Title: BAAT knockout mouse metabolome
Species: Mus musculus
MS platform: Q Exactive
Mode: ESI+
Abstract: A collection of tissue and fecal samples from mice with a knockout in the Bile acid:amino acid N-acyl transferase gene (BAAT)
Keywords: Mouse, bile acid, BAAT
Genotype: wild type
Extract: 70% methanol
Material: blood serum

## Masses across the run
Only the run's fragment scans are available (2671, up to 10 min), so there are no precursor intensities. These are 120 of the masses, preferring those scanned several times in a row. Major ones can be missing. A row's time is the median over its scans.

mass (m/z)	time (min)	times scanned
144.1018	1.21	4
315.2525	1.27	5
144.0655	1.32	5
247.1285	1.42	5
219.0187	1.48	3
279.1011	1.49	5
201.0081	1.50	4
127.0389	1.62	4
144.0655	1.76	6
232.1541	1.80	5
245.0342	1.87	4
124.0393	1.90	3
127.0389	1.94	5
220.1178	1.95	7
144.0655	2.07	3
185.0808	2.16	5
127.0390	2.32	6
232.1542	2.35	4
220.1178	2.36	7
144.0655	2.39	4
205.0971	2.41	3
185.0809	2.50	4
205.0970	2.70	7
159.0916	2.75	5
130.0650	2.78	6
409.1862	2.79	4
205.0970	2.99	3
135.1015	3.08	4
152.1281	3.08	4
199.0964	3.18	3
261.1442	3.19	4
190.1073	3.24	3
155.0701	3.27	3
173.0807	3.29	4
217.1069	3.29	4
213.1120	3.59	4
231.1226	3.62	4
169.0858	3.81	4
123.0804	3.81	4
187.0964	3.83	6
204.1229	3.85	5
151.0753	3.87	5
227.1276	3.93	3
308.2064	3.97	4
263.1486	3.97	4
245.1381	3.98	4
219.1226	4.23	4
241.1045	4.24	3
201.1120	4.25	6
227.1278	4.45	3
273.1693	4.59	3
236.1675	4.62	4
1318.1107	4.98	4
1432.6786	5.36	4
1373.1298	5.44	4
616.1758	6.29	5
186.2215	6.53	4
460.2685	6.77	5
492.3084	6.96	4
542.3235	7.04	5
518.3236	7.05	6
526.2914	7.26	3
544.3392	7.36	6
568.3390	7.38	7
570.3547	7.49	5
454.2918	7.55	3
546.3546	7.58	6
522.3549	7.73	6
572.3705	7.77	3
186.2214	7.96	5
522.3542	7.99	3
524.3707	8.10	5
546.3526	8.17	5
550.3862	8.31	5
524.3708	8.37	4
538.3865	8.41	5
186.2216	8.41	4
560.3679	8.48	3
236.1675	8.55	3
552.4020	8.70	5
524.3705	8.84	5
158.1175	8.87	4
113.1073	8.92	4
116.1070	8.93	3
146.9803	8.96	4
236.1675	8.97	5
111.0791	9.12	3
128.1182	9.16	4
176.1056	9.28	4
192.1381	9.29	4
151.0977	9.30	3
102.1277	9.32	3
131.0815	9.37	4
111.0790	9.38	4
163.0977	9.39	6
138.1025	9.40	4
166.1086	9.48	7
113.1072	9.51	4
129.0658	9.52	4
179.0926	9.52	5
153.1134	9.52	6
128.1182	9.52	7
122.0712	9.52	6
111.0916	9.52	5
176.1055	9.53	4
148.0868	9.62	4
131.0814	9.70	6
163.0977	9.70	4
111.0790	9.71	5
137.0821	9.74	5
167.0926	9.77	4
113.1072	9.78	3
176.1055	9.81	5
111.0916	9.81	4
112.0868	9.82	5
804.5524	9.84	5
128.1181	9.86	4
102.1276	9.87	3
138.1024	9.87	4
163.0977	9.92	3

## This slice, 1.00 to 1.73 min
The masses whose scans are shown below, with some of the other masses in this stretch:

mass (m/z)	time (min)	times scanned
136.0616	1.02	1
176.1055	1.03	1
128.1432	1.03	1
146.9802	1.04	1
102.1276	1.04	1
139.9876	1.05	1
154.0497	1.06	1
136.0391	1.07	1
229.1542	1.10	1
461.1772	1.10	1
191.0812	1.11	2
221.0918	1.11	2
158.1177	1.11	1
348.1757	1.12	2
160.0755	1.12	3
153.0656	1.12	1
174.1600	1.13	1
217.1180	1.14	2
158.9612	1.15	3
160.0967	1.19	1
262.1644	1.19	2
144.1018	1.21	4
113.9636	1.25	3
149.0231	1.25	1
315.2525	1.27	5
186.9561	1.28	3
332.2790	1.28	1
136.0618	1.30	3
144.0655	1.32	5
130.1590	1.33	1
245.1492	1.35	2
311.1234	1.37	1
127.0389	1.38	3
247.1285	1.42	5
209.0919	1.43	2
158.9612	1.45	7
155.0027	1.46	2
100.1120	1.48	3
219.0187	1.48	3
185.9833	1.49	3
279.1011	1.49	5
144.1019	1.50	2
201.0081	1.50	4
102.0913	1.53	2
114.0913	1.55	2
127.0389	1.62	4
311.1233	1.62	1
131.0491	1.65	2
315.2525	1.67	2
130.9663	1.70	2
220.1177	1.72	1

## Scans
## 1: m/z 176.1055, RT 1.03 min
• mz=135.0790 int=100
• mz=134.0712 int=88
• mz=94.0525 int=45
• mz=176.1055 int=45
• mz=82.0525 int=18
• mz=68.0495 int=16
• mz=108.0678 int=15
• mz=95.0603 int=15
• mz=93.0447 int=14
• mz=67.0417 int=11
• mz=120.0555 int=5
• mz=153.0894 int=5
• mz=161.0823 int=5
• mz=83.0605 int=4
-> By mass alone: 134.0712 C7H8N3+, 120.0555 C6H6N3+, 68.0495 C4H6N+. No confident formula. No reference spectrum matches.

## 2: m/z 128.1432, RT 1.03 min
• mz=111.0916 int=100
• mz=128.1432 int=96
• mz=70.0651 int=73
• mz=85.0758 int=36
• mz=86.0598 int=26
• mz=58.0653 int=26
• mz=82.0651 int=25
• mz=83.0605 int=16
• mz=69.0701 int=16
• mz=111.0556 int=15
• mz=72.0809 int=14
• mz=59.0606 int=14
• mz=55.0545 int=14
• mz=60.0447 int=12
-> Ion C8H18N+, likely [M+H]+ of C8H17N; structure open.

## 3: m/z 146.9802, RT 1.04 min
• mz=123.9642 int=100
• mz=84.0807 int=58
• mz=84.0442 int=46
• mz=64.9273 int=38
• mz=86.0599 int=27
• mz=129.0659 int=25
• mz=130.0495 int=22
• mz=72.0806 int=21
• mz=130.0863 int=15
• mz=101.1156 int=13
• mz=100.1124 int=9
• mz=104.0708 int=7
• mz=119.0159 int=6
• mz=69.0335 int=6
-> Reads as inorganic or metal-containing ion. This scan alone may not settle the call.

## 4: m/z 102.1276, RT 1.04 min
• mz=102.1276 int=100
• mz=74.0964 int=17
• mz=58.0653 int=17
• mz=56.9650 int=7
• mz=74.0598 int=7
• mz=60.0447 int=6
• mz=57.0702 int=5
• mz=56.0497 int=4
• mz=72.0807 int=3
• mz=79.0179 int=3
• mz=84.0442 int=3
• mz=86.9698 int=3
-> Ion C6H16N+, likely [M+H]+ of C6H15N; structure open.
Peak assignments: 57.0702 = C4H9+ | 58.0653 = C3H8N+ | 72.0807 = C4H10N+ | 74.0964 = C4H12N+ | 102.1276 = precursor
Ranked candidates for C6H15N [M+H]+: Triethylamine, CCN(CC)CC, p=0.42 | none of these, p=0.58

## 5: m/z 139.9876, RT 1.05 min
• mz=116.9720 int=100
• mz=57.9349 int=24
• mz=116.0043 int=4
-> Reads as inorganic or metal-containing ion. This scan alone may not settle the call.

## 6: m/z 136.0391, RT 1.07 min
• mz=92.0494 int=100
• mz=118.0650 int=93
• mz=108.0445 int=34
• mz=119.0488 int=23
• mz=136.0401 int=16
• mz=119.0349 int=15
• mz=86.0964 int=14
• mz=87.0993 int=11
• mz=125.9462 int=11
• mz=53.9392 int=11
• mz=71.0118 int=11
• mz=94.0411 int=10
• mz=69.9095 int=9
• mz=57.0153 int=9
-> The ion is C7H6NO2+.

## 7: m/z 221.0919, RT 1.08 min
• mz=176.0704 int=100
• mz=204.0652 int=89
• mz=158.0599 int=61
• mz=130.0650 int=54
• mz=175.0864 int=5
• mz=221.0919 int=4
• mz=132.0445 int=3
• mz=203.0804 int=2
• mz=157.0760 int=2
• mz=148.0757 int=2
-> [M+H]+ of C11H12N2O3; best candidate, uncertain: Oxindolylalanine, NC(CC1C(=O)Nc2ccccc21)C(=O)O.
Peak assignments: 130.0650 = C9H8N+ | 158.0599 = C10H8NO+ | 175.0864 = C10H11N2O+ | 176.0704 = C10H10NO2+ | 204.0652 = C11H10NO3+ | 221.0919 = precursor
Ranked candidates for C11H12N2O3 [M+H]+: Oxindolylalanine, NC(CC1C(=O)Nc2ccccc21)C(=O)O, p=0.60 | 2-amino-3-(5-hydroxy-1H-indol-4-yl)propanoic acid, NC(Cc1c(O)ccc2[nH]ccc12)C(=O)O, p=0.04 | 3-(4-oxo-2,3-dihydro-1H-quinazolin-2-yl)propanoic acid, O=C(O)CCC1NC(=O)c2ccccc2N1, p=0.03 | none of these, p=0.33

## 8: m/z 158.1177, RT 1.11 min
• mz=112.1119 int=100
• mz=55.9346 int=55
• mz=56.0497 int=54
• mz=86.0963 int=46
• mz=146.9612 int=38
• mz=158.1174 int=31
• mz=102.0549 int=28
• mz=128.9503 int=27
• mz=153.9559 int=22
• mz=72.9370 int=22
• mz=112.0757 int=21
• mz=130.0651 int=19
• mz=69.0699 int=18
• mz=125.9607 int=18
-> Tentative composition C8H16NO2+.
Peak assignments: 56.0497 = C3H6N+ | 69.0699 = C5H9+ | 86.0963 = C5H12N+ | 102.0549 = C4H8NO2+ | 112.0757 = C6H10NO+ | 112.1119 = C7H14N+ | 158.1174 = precursor

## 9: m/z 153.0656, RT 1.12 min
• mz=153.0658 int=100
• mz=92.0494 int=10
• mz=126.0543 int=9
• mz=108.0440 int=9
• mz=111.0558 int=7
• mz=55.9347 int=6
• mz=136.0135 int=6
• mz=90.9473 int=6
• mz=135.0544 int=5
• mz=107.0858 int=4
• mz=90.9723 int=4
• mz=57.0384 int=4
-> Ion C7H9N2O2+, likely [M+H]+ of C7H8N2O2; structure open.
Peak assignments: 92.0494 = C6H6N+ | 108.0440 = C6H6NO+ | 111.0558 = C5H7N2O+ | 126.0543 = C6H8NO2+ | 135.0544 = C7H7N2O+ | 153.0658 = precursor
Ranked candidates for C7H8N2O2 [M+H]+: 4-acetyl-3-amino-5-methylidenepyrrol-2-one, C=C1NC(=O)C(N)=C1C(C)=O, p=0.04 | 1-(4-amino-5-imino-2-methylidenefuran-3-yl)ethanone, C=C1OC(=N)C(N)=C1C(C)=O, p=0.03 | (2-hydroxyphenyl)urea, NC(=O)Nc1ccccc1O, p=0.03 | none of these, p=0.90

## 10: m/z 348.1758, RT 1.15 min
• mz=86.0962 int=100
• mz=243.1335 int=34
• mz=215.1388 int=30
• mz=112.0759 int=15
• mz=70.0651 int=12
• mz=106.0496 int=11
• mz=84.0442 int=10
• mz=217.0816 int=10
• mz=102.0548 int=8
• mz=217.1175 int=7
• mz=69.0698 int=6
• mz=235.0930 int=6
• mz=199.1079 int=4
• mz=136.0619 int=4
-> Tentatively Ile-Glu-Ser, CCC(C)C(N)C(=O)NC(CCC(=O)O)C(=O)NC(CO)C(=O)O or a related isomer (C14H25N3O7, [M+H]+).
Peak assignments: 69.0698 = C5H9+ | 70.0651 = C4H8N+ | 84.0442 = C4H6NO+ | 86.0962 = C5H12N+ | 102.0548 = C4H8NO2+ | 106.0496 = C3H8NO3+ | 112.0759 = C6H10NO+ | 215.1388 = C10H19N2O3+ | 217.0816 = C8H13N2O5+ | 217.1175 = C9H17N2O4+ | 235.0930 = C8H15N2O6+ | 243.1335 = C11H19N2O4+

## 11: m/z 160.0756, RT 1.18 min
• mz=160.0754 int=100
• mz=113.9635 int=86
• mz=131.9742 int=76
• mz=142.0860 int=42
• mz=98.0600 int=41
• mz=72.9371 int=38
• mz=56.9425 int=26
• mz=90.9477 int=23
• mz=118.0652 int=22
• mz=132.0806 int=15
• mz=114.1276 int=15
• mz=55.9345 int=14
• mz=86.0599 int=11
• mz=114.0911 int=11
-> The ion is C10H10NO+. This scan alone may not settle the call. Much of the strong signal is not assigned to this ion.

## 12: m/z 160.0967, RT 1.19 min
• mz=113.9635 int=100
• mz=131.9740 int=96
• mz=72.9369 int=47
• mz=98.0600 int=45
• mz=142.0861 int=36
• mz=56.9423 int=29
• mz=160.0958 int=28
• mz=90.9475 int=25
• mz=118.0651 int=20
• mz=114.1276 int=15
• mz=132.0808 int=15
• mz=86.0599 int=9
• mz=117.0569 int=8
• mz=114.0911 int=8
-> The ion is C7H14NO3+. This scan alone may not settle the call. Much of the strong signal is not assigned to this ion.

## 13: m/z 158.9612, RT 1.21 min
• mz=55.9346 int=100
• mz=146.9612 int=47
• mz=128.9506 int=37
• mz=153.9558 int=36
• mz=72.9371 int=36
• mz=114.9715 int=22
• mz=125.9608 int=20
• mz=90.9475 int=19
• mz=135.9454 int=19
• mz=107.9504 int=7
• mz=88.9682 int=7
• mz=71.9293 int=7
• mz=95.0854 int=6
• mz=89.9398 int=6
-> Reads as inorganic or metal-containing ion.

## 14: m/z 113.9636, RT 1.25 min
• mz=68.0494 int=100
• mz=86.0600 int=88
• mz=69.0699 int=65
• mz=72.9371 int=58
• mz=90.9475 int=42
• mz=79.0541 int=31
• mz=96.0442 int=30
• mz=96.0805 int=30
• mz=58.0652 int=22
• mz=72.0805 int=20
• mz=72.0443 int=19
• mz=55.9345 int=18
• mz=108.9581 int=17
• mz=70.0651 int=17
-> Likely iron adduct ion: FeC2H4NO+.

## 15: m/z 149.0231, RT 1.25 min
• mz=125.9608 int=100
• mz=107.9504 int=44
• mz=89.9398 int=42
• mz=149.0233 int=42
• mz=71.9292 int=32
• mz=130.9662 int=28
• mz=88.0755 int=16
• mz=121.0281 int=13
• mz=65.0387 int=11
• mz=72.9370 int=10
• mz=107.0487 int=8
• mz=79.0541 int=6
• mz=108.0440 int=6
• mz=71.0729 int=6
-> Reads as inorganic or metal-containing ion.

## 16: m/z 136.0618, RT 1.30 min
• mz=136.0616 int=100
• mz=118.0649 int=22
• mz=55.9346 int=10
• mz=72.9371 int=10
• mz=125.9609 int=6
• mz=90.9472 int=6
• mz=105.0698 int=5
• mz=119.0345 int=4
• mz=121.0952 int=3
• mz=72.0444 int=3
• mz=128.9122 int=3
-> Tentative composition C5H6N5+.

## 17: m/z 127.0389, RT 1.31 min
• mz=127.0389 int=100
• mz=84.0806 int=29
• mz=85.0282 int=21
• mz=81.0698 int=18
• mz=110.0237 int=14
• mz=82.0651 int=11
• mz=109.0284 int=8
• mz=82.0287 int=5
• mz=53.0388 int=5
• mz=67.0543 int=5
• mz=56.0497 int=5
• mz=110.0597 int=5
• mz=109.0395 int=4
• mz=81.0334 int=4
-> Mass differences fit H2O to 109.0284, C2H2O to 85.0282, CH2O2 to 81.0334, C2H2O3 to 53.0388. By mass alone: 109.0284 C6H5O2+, 85.0282 C4H5O2+, 82.0287 C4H4NO+, 81.0334 C5H5O+, 67.0543 C5H7+, 53.0388 C4H5+. No confident formula. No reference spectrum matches.

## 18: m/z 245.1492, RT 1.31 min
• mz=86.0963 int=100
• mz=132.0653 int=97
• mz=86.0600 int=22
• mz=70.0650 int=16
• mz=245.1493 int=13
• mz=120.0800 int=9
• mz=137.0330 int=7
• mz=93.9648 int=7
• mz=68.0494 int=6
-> Tentatively CC(C)CC(N)C(=O)N1CC(O)CC1C(=O)O or a related isomer (C11H20N2O4, [M+H]+).
Peak assignments: 68.0494 = C4H6N+ | 70.0650 = C4H8N+ | 86.0600 = C4H8NO+ | 86.0963 = C5H12N+ | 120.0800 = C8H10N+ | 132.0653 = C5H10NO3+ | 245.1493 = precursor

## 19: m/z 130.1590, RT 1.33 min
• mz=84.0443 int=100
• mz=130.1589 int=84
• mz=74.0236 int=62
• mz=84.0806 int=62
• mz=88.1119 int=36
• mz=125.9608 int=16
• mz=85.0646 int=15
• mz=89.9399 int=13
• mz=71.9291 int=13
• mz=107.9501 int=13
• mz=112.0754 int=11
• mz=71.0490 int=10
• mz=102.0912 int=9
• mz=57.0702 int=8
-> Tentative composition C8H20N+. Much of the strong signal is not assigned to this ion.

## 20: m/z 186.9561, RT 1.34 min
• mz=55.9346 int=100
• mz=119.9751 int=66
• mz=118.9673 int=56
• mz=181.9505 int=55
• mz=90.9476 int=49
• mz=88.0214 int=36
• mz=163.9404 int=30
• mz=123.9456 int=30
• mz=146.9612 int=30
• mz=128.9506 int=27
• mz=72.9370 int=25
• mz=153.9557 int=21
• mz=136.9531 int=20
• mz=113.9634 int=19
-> Reads as inorganic or metal-containing ion.

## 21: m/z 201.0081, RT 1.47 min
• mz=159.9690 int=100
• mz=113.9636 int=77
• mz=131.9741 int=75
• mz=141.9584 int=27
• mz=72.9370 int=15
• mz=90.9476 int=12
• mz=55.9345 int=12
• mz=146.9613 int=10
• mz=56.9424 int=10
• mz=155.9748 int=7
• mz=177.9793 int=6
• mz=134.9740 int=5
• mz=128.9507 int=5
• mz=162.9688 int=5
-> Reads as inorganic or metal-containing ion.

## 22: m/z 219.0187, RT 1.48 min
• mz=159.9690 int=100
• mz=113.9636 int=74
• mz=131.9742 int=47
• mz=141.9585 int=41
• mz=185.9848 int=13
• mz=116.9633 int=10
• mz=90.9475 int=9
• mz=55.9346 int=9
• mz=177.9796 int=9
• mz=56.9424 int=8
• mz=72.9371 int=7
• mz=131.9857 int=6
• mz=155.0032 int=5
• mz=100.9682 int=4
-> Reads as inorganic or metal-containing ion.

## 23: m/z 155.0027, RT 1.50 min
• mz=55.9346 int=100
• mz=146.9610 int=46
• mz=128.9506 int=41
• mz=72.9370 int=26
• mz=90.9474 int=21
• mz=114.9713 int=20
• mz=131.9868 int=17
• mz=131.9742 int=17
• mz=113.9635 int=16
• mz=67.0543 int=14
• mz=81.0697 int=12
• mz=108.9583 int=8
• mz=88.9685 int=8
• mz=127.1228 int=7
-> Reads as inorganic or metal-containing ion.

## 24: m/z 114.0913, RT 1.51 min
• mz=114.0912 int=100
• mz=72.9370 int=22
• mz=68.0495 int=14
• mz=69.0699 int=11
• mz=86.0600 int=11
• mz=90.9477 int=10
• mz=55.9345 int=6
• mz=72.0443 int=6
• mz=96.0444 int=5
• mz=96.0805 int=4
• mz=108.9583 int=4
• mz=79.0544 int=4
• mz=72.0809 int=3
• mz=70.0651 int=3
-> Ion C6H12NO+, likely [M+H]+ of C6H11NO; structure open.
Peak assignments: 68.0495 = C4H6N+ | 69.0699 = C5H9+ | 70.0651 = C4H8N+ | 72.0443 = C3H6NO+ | 72.0809 = C4H10N+ | 79.0544 = C6H7+ | 86.0600 = C4H8NO+ | 96.0805 = C6H10N+ | 114.0912 = precursor
Ranked candidates for C6H11NO [M+H]+: Caprolactam, OC1=NCCCCC1, p=0.42 | cyclopentanecarboxamide, NC(=O)C1CCCC1, p=0.03 | 2-hydroxyhexanenitrile, CCCCC(O)C#N, p=0.03 | none of these, p=0.52

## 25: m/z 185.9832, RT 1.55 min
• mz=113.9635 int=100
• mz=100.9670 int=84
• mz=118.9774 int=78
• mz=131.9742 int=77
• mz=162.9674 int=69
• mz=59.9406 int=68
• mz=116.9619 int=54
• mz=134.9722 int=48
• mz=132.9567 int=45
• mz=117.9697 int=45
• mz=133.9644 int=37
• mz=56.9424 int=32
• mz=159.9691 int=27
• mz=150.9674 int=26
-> Reads as inorganic or metal-containing ion.

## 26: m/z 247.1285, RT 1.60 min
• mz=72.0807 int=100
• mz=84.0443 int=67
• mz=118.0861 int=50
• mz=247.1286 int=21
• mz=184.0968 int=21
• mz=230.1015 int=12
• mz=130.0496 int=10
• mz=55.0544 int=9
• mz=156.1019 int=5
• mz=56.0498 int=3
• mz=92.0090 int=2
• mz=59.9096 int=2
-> [M+H]+ of C10H18N2O5, probably gamma-glutamylvaline, CC(C)C(NC(=O)CCC(N)C(=O)O)C(=O)O.
Peak assignments: 55.0544 = C4H7+ | 72.0807 = C4H10N+ valine immonium | 84.0443 = C4H6NO+ | 118.0861 = C5H12NO2+ from *NC(C(=O)O)C(C)C | 130.0496 = C5H8NO3+ from *C(=O)CCC(N)C(=O)O | 156.1019 = C8H14NO2+ | 184.0968 = C9H14NO3+ | 230.1015 = C10H16NO5+ | 247.1286 = precursor
Ranked candidates for C10H18N2O5 [M+H]+: gamma-glutamylvaline, CC(C)C(NC(=O)CCC(N)C(=O)O)C(=O)O, p=0.71 | 2-amino-5-[[(1S)-1-carboxybutyl]amino]-5-oxopentanoic acid, CCCC(NC(=O)CCC(N)C(=O)O)C(=O)O, p=0.04 | none of these, p=0.25

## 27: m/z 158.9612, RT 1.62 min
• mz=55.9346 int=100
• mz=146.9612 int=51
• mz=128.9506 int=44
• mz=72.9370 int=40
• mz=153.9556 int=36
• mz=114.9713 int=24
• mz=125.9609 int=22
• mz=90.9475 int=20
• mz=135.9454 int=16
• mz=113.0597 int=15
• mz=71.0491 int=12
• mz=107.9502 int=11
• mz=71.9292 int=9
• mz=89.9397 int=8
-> Reads as inorganic or metal-containing ion.

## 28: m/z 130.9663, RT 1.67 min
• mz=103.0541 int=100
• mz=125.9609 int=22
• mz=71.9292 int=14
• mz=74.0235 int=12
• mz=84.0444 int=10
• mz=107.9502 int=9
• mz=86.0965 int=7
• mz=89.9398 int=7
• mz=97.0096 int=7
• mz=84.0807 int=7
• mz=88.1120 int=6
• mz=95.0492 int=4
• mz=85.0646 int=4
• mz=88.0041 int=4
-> Likely iron adduct ion: FeC2H5NO2+.

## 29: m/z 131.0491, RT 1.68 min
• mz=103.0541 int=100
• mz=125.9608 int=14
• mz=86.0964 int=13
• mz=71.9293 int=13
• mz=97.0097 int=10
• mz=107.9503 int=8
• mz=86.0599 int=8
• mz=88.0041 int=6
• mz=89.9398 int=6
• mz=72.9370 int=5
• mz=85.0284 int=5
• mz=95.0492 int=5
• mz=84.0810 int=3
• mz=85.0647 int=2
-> Mass differences fit CO to 103.0541. By mass alone: 103.0541 C8H7+. No confident formula. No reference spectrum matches.

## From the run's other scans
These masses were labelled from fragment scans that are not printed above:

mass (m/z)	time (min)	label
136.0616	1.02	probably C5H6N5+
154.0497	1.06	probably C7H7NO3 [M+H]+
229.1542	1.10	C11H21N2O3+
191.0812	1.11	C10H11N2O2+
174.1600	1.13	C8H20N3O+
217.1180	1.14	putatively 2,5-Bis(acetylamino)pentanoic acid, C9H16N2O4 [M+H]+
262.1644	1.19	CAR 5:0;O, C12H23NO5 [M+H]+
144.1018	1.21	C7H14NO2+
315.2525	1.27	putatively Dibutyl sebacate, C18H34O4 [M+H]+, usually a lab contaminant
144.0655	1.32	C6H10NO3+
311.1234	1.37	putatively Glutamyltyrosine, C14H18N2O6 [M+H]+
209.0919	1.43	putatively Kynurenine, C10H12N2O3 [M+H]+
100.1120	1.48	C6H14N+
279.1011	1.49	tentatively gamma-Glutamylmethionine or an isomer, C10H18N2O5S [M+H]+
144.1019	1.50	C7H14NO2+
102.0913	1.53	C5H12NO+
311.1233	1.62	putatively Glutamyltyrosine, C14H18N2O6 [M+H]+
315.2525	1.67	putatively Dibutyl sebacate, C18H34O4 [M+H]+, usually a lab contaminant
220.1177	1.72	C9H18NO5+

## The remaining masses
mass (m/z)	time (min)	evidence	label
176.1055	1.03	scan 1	unknown
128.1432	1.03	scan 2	probably C8H17N [M+H]+
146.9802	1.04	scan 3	probably an inorganic or metal-containing ion
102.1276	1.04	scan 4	probably C6H15N [M+H]+
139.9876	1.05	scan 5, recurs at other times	probably an inorganic or metal-containing ion (perhaps background, or a peak's tail)
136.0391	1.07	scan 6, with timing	probably [M+H-H2O]+ of the molecule that gives 154.0497 (C7H7NO3)
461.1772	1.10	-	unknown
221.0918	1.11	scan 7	tentatively Oxindolylalanine, C11H12N2O3 [M+H]+
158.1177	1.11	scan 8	tentatively C8H16NO2+
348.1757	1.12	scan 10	tentatively Ile-Glu-Ser or an isomer, C14H25N3O7 [M+H]+
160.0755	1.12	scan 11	probably C10H10NO+ (the spectrum may be mixed)
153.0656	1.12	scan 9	probably C7H8N2O2 [M+H]+
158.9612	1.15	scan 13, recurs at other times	probably an inorganic or metal-containing ion (perhaps background, or a peak's tail)
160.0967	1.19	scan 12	probably C7H14NO3+ (the spectrum may be mixed)
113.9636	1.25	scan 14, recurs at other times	probably an iron adduct ion (perhaps background, or a peak's tail)
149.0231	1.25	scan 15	probably an inorganic or metal-containing ion
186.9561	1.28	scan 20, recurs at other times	probably an inorganic or metal-containing ion (perhaps background, or a peak's tail)
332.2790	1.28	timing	probably [M+NH4]+ of the molecule that gives 315.2525 (putatively Dibutyl sebacate), usually a lab contaminant
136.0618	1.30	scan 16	tentatively C5H6N5+
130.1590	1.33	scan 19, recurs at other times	tentatively C8H20N+ (the spectrum may be mixed) (perhaps background, or a peak's tail)
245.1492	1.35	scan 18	tentatively CC(C)CC(N)C(=O)N1CC(O)CC1C(=O)O or an isomer, C11H20N2O4 [M+H]+
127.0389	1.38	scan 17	unknown
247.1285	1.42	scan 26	likely gamma-glutamylvaline, C10H18N2O5 [M+H]+
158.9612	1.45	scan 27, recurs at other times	probably an inorganic or metal-containing ion (perhaps background, or a peak's tail)
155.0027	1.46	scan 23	probably an inorganic or metal-containing ion
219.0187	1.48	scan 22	probably an inorganic or metal-containing ion
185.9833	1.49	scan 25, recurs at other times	probably an inorganic or metal-containing ion (perhaps background, or a peak's tail)
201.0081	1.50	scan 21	probably an inorganic or metal-containing ion
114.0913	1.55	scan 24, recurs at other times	probably C6H11NO [M+H]+ (perhaps background, or a peak's tail)
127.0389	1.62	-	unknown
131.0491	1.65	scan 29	unknown
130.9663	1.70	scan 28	probably an iron adduct ion

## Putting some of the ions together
- At 1.06 min, 2 masses probably come from one molecule, C7H7NO3: 154.0497 [M+H]+ and 136.0391 [M+H-H2O]+.
- At 1.27 min, 2 masses probably come from one molecule, putatively Dibutyl sebacate (C18H34O4), usually a lab contaminant: 315.2525 [M+H]+ and 332.2790 [M+NH4]+.